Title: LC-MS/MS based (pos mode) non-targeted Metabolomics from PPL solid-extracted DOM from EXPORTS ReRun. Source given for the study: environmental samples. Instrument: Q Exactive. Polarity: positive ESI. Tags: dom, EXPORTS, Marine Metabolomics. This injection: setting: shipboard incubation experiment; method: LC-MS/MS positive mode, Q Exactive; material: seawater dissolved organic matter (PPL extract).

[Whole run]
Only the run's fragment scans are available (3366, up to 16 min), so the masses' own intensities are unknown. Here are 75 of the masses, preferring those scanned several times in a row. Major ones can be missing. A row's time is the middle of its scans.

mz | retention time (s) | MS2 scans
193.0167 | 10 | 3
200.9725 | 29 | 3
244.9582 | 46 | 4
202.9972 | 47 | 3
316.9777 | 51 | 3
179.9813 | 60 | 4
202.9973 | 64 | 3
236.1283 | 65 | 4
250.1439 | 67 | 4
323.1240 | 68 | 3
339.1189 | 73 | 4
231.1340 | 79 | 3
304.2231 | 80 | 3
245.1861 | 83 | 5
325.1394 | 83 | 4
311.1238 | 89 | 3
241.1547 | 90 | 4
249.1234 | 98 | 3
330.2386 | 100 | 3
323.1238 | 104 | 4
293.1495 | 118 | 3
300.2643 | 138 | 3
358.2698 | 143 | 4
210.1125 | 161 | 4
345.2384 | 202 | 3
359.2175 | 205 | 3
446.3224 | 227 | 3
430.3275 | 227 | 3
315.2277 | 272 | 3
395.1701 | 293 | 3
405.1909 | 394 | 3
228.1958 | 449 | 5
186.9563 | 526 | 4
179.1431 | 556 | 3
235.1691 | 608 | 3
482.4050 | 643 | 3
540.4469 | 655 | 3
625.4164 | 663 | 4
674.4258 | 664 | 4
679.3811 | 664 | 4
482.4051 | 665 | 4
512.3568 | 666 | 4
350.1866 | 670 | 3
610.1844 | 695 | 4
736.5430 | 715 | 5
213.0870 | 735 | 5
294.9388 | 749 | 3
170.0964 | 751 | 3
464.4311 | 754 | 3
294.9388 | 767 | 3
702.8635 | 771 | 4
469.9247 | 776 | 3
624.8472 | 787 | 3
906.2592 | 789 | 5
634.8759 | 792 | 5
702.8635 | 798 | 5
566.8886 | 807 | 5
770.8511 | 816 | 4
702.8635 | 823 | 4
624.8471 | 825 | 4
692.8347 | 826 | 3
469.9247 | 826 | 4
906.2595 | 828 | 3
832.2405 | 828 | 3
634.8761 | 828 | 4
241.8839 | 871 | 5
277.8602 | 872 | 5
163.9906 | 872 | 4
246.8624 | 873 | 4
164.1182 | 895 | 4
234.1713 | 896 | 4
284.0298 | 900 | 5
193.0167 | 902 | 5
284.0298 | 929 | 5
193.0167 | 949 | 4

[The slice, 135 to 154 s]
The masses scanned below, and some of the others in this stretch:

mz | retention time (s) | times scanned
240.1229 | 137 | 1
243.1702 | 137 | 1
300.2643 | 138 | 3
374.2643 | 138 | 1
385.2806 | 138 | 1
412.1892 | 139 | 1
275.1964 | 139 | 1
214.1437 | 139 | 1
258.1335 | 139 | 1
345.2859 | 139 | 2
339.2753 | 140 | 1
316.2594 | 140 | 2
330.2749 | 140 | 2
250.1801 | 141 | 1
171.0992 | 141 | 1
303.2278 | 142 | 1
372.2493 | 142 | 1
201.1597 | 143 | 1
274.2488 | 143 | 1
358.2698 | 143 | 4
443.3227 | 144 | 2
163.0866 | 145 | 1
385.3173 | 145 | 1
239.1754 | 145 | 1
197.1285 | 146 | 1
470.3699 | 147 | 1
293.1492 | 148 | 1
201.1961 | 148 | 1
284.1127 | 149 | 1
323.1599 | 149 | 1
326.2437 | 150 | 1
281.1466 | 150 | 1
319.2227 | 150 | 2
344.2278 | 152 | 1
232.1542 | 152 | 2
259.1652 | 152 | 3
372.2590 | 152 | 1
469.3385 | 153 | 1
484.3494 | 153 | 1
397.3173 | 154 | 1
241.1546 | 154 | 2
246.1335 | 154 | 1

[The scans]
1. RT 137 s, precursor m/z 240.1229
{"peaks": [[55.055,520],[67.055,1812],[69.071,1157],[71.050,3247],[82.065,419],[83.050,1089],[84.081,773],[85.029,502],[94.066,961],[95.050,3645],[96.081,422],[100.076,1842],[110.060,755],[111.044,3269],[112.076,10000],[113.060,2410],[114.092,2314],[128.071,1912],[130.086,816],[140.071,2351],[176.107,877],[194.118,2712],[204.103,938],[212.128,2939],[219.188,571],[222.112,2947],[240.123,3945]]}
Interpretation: Composition C12H18NO4+; not identified further. Confidence 1.00.
Peak assignments: 240.123 C12H18NO4+ precursor; 222.112 C12H16NO3+ loss of H2O; 212.128 C11H18NO3+ loss of CO; 204.103 C12H14NO2+ loss of 2 H2O; 194.118 C11H16NO2+ loss of CH2O2; 176.107 C11H14NO+ loss of CH2O2 + H2O; 140.071 C7H10NO2+; 130.086 C6H12NO2+; 128.071 C6H10NO2+; 114.092 C6H12NO+; 113.060 C6H9O2+; 112.076 C6H10NO+; 111.044 C6H7O2+; 110.060 C6H8NO+; 100.076 C5H10NO+; 96.081 C6H10N+; 95.050 C6H7O+; 94.066 C6H8N+; 85.029 C4H5O2+; 84.081 C5H10N+; 83.050 C5H7O+; 82.065 C5H8N+; 71.050 C4H7O+; 69.071 C5H9+; 67.055 C5H7+; 55.055 C4H7+

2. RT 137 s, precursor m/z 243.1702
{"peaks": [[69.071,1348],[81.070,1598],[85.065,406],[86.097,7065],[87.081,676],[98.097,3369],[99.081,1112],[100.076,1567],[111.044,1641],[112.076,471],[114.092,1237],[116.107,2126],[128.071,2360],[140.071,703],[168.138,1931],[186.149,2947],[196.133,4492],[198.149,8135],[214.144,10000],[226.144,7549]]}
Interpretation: Composition C12H23N2O3+; not identified further. Confidence 0.98.
Peak assignments: 226.144 C12H20NO3+ loss of NH3; 214.144 C11H20NO3+ loss of CH3N; 198.149 C11H20NO2+ loss of CH3NO; 196.133 C11H18NO2+ loss of CH5NO; 186.149 C10H20NO2+ loss of C2H3NO; 168.138 C10H18NO+ loss of C2H5NO2; 140.071 C7H10NO2+; 128.071 C6H10NO2+; 116.107 C6H14NO+; 114.092 C6H12NO+; 112.076 C6H10NO+; 111.044 C6H7O2+; 100.076 C5H10NO+; 99.081 C6H11O+; 98.097 C6H12N+; 87.081 C5H11O+; 86.097 C5H12N+; 85.065 C5H9O+; 81.070 C6H9+; 69.071 C5H9+

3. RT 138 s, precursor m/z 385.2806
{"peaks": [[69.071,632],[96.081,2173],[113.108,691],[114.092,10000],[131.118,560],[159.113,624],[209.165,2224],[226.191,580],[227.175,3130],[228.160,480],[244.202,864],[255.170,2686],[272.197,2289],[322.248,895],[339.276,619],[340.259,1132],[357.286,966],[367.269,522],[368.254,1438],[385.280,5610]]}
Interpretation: Ion C19H37N4O4+, likely [M+H]+ of C19H36N4O4; structure open. Confidence 0.88. Class: Carboxylic acids and derivatives.
Peak assignments: 385.280 C19H37N4O4+ precursor; 357.286 C18H37N4O3+ loss of CO; 339.276 C18H35N4O2+ loss of CH2O2; 272.197 C13H26N3O3+; 255.170 C13H23N2O3+; 244.202 C12H26N3O2+; 228.160 C12H22NO3+; 227.175 C12H23N2O2+; 226.191 C12H24N3O+; 209.165 C12H21N2O+; 159.113 C7H15N2O2+; 131.118 C6H15N2O+; 114.092 C6H12NO+; 113.108 C6H13N2+; 96.081 C6H10N+; 69.071 C5H9+

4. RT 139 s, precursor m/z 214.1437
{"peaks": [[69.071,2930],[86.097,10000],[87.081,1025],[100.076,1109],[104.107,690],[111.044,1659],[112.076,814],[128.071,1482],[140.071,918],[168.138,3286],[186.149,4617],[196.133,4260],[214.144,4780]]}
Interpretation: Composition C11H20NO3+; not identified further. Confidence 1.00.
Peak assignments: 214.144 C11H20NO3+ precursor; 196.133 C11H18NO2+ loss of H2O; 186.149 C10H20NO2+ loss of CO; 168.138 C10H18NO+ loss of CH2O2; 140.071 C7H10NO2+ loss of C4H10O; 128.071 C6H10NO2+ loss of C5H10O; 112.076 C6H10NO+; 111.044 C6H7O2+; 104.107 C5H14NO+; 100.076 C5H10NO+; 87.081 C5H11O+; 86.097 C5H12N+; 69.071 C5H9+

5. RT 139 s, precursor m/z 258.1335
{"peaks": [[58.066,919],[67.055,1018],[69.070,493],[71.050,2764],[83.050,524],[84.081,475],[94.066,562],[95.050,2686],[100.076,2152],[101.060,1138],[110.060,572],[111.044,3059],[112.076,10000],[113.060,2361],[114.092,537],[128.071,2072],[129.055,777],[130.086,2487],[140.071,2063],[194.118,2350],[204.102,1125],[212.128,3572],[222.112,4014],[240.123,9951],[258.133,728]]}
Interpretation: Composition C12H20NO5+; not identified further. Confidence 1.00.
Peak assignments: 258.133 C12H20NO5+ precursor; 240.123 C12H18NO4+ loss of H2O; 222.112 C12H16NO3+ loss of 2 H2O; 212.128 C11H18NO3+ loss of CH2O2; 204.102 C12H14NO2+ loss of 3 H2O; 194.118 C11H16NO2+ loss of CH2O2 + H2O; 140.071 C7H10NO2+; 130.086 C6H12NO2+; 129.055 C6H9O3+; 128.071 C6H10NO2+; 114.092 C6H12NO+; 113.060 C6H9O2+; 112.076 C6H10NO+; 111.044 C6H7O2+; 110.060 C6H8NO+; 101.060 C5H9O2+; 100.076 C5H10NO+; 95.050 C6H7O+; 94.066 C6H8N+; 84.081 C5H10N+; 83.050 C5H7O+; 71.050 C4H7O+; 69.070 C5H9+; 67.055 C5H7+; 58.066 C3H8N+

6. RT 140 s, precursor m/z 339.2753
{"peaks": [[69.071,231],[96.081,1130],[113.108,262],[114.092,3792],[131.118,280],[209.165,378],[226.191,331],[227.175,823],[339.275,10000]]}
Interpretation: Tentative composition C18H35N4O2+. Confidence 0.89.
Peak assignments: 339.275 C18H35N4O2+ precursor; 227.175 C12H23N2O2+; 226.191 C12H24N3O+; 209.165 C12H21N2O+; 131.118 C6H15N2O+; 114.092 C6H12NO+; 113.108 C6H13N2+; 96.081 C6H10N+; 69.071 C5H9+

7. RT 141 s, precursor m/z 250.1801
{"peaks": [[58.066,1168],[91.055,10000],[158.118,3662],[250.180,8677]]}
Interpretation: Ion C15H24NO2+, likely [M]+ of C15H24NO2; structure open. Confidence 0.90.
Possible structures (probability): C[N+](C)(CCCCCC(=O)O)Cc1ccccc1 as [M]+ (in silico) (21%); 8-(benzylamino)octanoic acid, O=C(O)CCCCCCCNCc1ccccc1 as [M+H]+ (3%); not listed (76%)
Peak assignments: 250.180 C15H24NO2+ precursor; 158.118 C8H16NO2+ loss of C7H8; 91.055 C7H7+; 58.066 C3H8N+

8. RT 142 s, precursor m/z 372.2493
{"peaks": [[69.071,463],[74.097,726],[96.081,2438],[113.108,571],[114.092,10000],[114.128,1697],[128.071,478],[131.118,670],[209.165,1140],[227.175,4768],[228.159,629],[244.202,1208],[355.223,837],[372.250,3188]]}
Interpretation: Ion C18H34N3O5+, likely [M+H]+ of C18H33N3O5; structure open. Confidence 0.82.
Peak assignments: 372.250 C18H34N3O5+ precursor; 355.223 C18H31N2O5+ loss of NH3; 244.202 C12H26N3O2+; 228.159 C12H22NO3+; 227.175 C12H23N2O2+; 209.165 C12H21N2O+; 131.118 C6H15N2O+; 128.071 C6H10NO2+; 114.128 C7H16N+; 114.092 C6H12NO+; 113.108 C6H13N2+; 96.081 C6H10N+; 74.097 C4H12N+; 69.071 C5H9+

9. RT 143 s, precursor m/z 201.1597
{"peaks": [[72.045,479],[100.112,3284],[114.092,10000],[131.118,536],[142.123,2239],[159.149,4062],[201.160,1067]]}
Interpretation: Composition C10H21N2O2+; not identified further. Confidence 0.99. Class: Carboxylic acids and derivatives.
Peak assignments: 201.160 C10H21N2O2+ precursor; 159.149 C8H19N2O+ loss of C2H2O; 142.123 C8H16NO+ loss of C2H5NO; 131.118 C6H15N2O+ loss of C4H6O; 114.092 C6H12NO+ loss of C4H9NO; 100.112 C6H14N+; 72.045 C3H6NO+

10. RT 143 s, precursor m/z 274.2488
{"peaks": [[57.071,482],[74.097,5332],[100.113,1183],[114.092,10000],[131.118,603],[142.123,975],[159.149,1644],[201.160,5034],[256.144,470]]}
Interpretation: Ion C14H32N3O2+; neutral C14H28N2O2, RDBE 2; structure open.
Peak assignments: 201.160 C10H21N2O2+ loss of C4H11N; 159.149 C8H19N2O+; 142.123 C8H16NO+; 131.118 C6H15N2O+; 114.092 C6H12NO+; 100.113 C6H14N+; 74.097 C4H12N+; 57.071 C4H9+

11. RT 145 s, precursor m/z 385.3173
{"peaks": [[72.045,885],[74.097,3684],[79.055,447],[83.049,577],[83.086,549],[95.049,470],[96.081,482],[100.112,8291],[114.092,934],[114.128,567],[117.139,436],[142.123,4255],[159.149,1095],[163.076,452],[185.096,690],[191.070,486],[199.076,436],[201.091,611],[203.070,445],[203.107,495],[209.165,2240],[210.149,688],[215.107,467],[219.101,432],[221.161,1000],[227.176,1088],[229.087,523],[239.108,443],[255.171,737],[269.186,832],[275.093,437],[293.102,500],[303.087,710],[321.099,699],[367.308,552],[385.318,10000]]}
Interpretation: Ion C20H41N4O3+, likely [M+H]+ of C20H40N4O3; structure open. Confidence 0.91.
Peak assignments: 385.318 C20H41N4O3+ precursor; 367.308 C20H39N4O2+ loss of H2O; 269.186 C14H25N2O3+; 255.171 C13H23N2O3+; 227.176 C12H23N2O2+; 221.161 C8H21N4O3+; 210.149 C12H20NO2+; 209.165 C12H21N2O+; 203.107 C13H15O2+; 203.070 C12H11O3+; 201.091 C13H13O2+; 199.076 C13H11O2+; 185.096 C13H13O+; 163.076 C10H11O2+; 159.149 C8H19N2O+; 142.123 C8H16NO+; 117.139 C6H17N2+; 114.128 C7H16N+; 114.092 C6H12NO+; 100.112 C6H14N+; 96.081 C6H10N+; 95.049 C6H7O+; 83.086 C6H11+; 83.049 C5H7O+; 79.055 C6H7+; 74.097 C4H12N+; 72.045 C3H6NO+

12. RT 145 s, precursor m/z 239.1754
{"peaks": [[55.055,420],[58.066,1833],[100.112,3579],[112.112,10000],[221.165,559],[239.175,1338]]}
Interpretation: Composition C13H23N2O2+; not identified further. Confidence 0.99.
Peak assignments: 239.175 C13H23N2O2+ precursor; 221.165 C13H21N2O+ loss of H2O; 112.112 C7H14N+; 100.112 C6H14N+; 58.066 C3H8N+; 55.055 C4H7+

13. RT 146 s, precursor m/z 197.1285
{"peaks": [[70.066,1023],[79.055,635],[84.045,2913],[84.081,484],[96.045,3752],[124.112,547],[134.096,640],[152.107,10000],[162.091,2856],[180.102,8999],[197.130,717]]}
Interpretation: Composition C10H17N2O2+; not identified further. Confidence 1.00.
Peak assignments: 197.130 C10H17N2O2+ precursor; 180.102 C10H14NO2+ loss of NH3; 162.091 C10H12NO+ loss of H2O + NH3; 152.107 C9H14NO+ loss of CH3NO; 134.096 C9H12N+ loss of CH5NO2; 124.112 C8H14N+ loss of C2H3NO2; 96.045 C5H6NO+; 84.081 C5H10N+; 84.045 C4H6NO+; 79.055 C6H7+; 70.066 C4H8N+

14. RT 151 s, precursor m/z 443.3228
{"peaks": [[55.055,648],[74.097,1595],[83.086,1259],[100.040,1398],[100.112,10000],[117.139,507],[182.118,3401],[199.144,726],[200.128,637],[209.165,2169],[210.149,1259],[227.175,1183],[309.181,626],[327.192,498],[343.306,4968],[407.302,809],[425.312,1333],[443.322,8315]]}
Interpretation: Ion C22H43N4O5+, likely [M+H]+ of C22H42N4O5; structure open. Confidence 0.97. Class: Fatty Acyls.
Possible structures for C22H42N4O5 [M+H]+ (probability): NCCCCCCNC(=O)CCCCC(=O)NCCCCCCNC(=O)CCC(=O)O (in silico) (15%); not listed (85%)
Peak assignments: 443.322 C22H43N4O5+ precursor; 425.312 C22H41N4O4+ loss of H2O; 407.302 C22H39N4O3+ loss of 2 H2O; 327.192 C16H27N2O5+; 227.175 C12H23N2O2+; 210.149 C12H20NO2+; 209.165 C12H21N2O+; 200.128 C10H18NO3+; 199.144 C10H19N2O2+; 182.118 C10H16NO2+; 117.139 C6H17N2+; 100.112 C6H14N+; 100.040 C4H6NO2+; 83.086 C6H11+; 74.097 C4H12N+; 55.055 C4H7+

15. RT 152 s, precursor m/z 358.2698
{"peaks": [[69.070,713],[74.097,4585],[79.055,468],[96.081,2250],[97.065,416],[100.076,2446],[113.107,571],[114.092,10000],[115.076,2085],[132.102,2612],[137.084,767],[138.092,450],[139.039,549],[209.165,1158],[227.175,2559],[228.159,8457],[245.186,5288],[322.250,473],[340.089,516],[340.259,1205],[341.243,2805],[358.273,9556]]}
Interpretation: Neutral losses: NH3 to 341.243, H2O to 340.259. Small ions: 139.039 C7H7O3+, 132.102 C6H14NO2+, 115.076 C6H11O2+, 114.092 C6H12NO+, 113.107 C6H13N2+, 100.076 C5H10NO+, 96.081 C6H10N+, 74.097 C4H12N+, 69.070 C5H9+.

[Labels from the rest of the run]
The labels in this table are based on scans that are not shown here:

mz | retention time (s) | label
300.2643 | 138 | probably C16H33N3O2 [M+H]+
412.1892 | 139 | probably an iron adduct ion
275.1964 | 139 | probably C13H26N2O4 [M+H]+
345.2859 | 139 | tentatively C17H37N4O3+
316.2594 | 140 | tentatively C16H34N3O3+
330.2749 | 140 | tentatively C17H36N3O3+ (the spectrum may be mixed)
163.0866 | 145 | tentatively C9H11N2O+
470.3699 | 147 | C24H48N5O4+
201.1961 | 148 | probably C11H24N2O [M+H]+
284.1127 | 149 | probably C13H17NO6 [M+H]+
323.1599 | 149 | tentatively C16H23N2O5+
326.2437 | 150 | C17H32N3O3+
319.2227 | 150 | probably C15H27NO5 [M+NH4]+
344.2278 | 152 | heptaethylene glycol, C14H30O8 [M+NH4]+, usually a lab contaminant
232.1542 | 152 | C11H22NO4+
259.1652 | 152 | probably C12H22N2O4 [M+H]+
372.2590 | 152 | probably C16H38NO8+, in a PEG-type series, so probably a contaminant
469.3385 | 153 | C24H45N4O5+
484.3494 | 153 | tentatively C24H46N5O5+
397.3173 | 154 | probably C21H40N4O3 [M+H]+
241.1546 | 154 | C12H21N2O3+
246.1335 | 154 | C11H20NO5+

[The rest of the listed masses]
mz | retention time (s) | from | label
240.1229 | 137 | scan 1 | C12H18NO4+
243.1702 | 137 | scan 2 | C12H23N2O3+
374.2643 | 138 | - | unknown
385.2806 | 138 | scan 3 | probably C19H36N4O4 [M+H]+
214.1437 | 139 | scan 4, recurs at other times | C11H20NO3+ (perhaps background, or a peak's tail)
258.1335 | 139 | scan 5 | C12H20NO5+
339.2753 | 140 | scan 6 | tentatively C18H35N4O2+
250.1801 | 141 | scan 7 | probably C15H24NO2 [M]+
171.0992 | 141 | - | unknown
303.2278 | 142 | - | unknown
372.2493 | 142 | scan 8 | probably C18H33N3O5 [M+H]+
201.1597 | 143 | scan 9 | C10H21N2O2+
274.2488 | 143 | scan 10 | C14H32N3O2+
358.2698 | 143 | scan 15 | unknown
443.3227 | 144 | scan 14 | probably C22H42N4O5 [M+H]+
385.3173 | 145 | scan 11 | probably C20H40N4O3 [M+H]+
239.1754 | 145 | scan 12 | C13H23N2O2+
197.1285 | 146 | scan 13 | C10H17N2O2+
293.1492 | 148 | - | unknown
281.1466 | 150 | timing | probably [M+Na]+ of the molecule that gives 259.1652 (C12H22N2O4)

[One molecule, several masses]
- At 152 s, 2 masses probably come from one molecule, C12H22N2O4: 259.1652 [M+H]+ and 281.1466 [M+Na]+.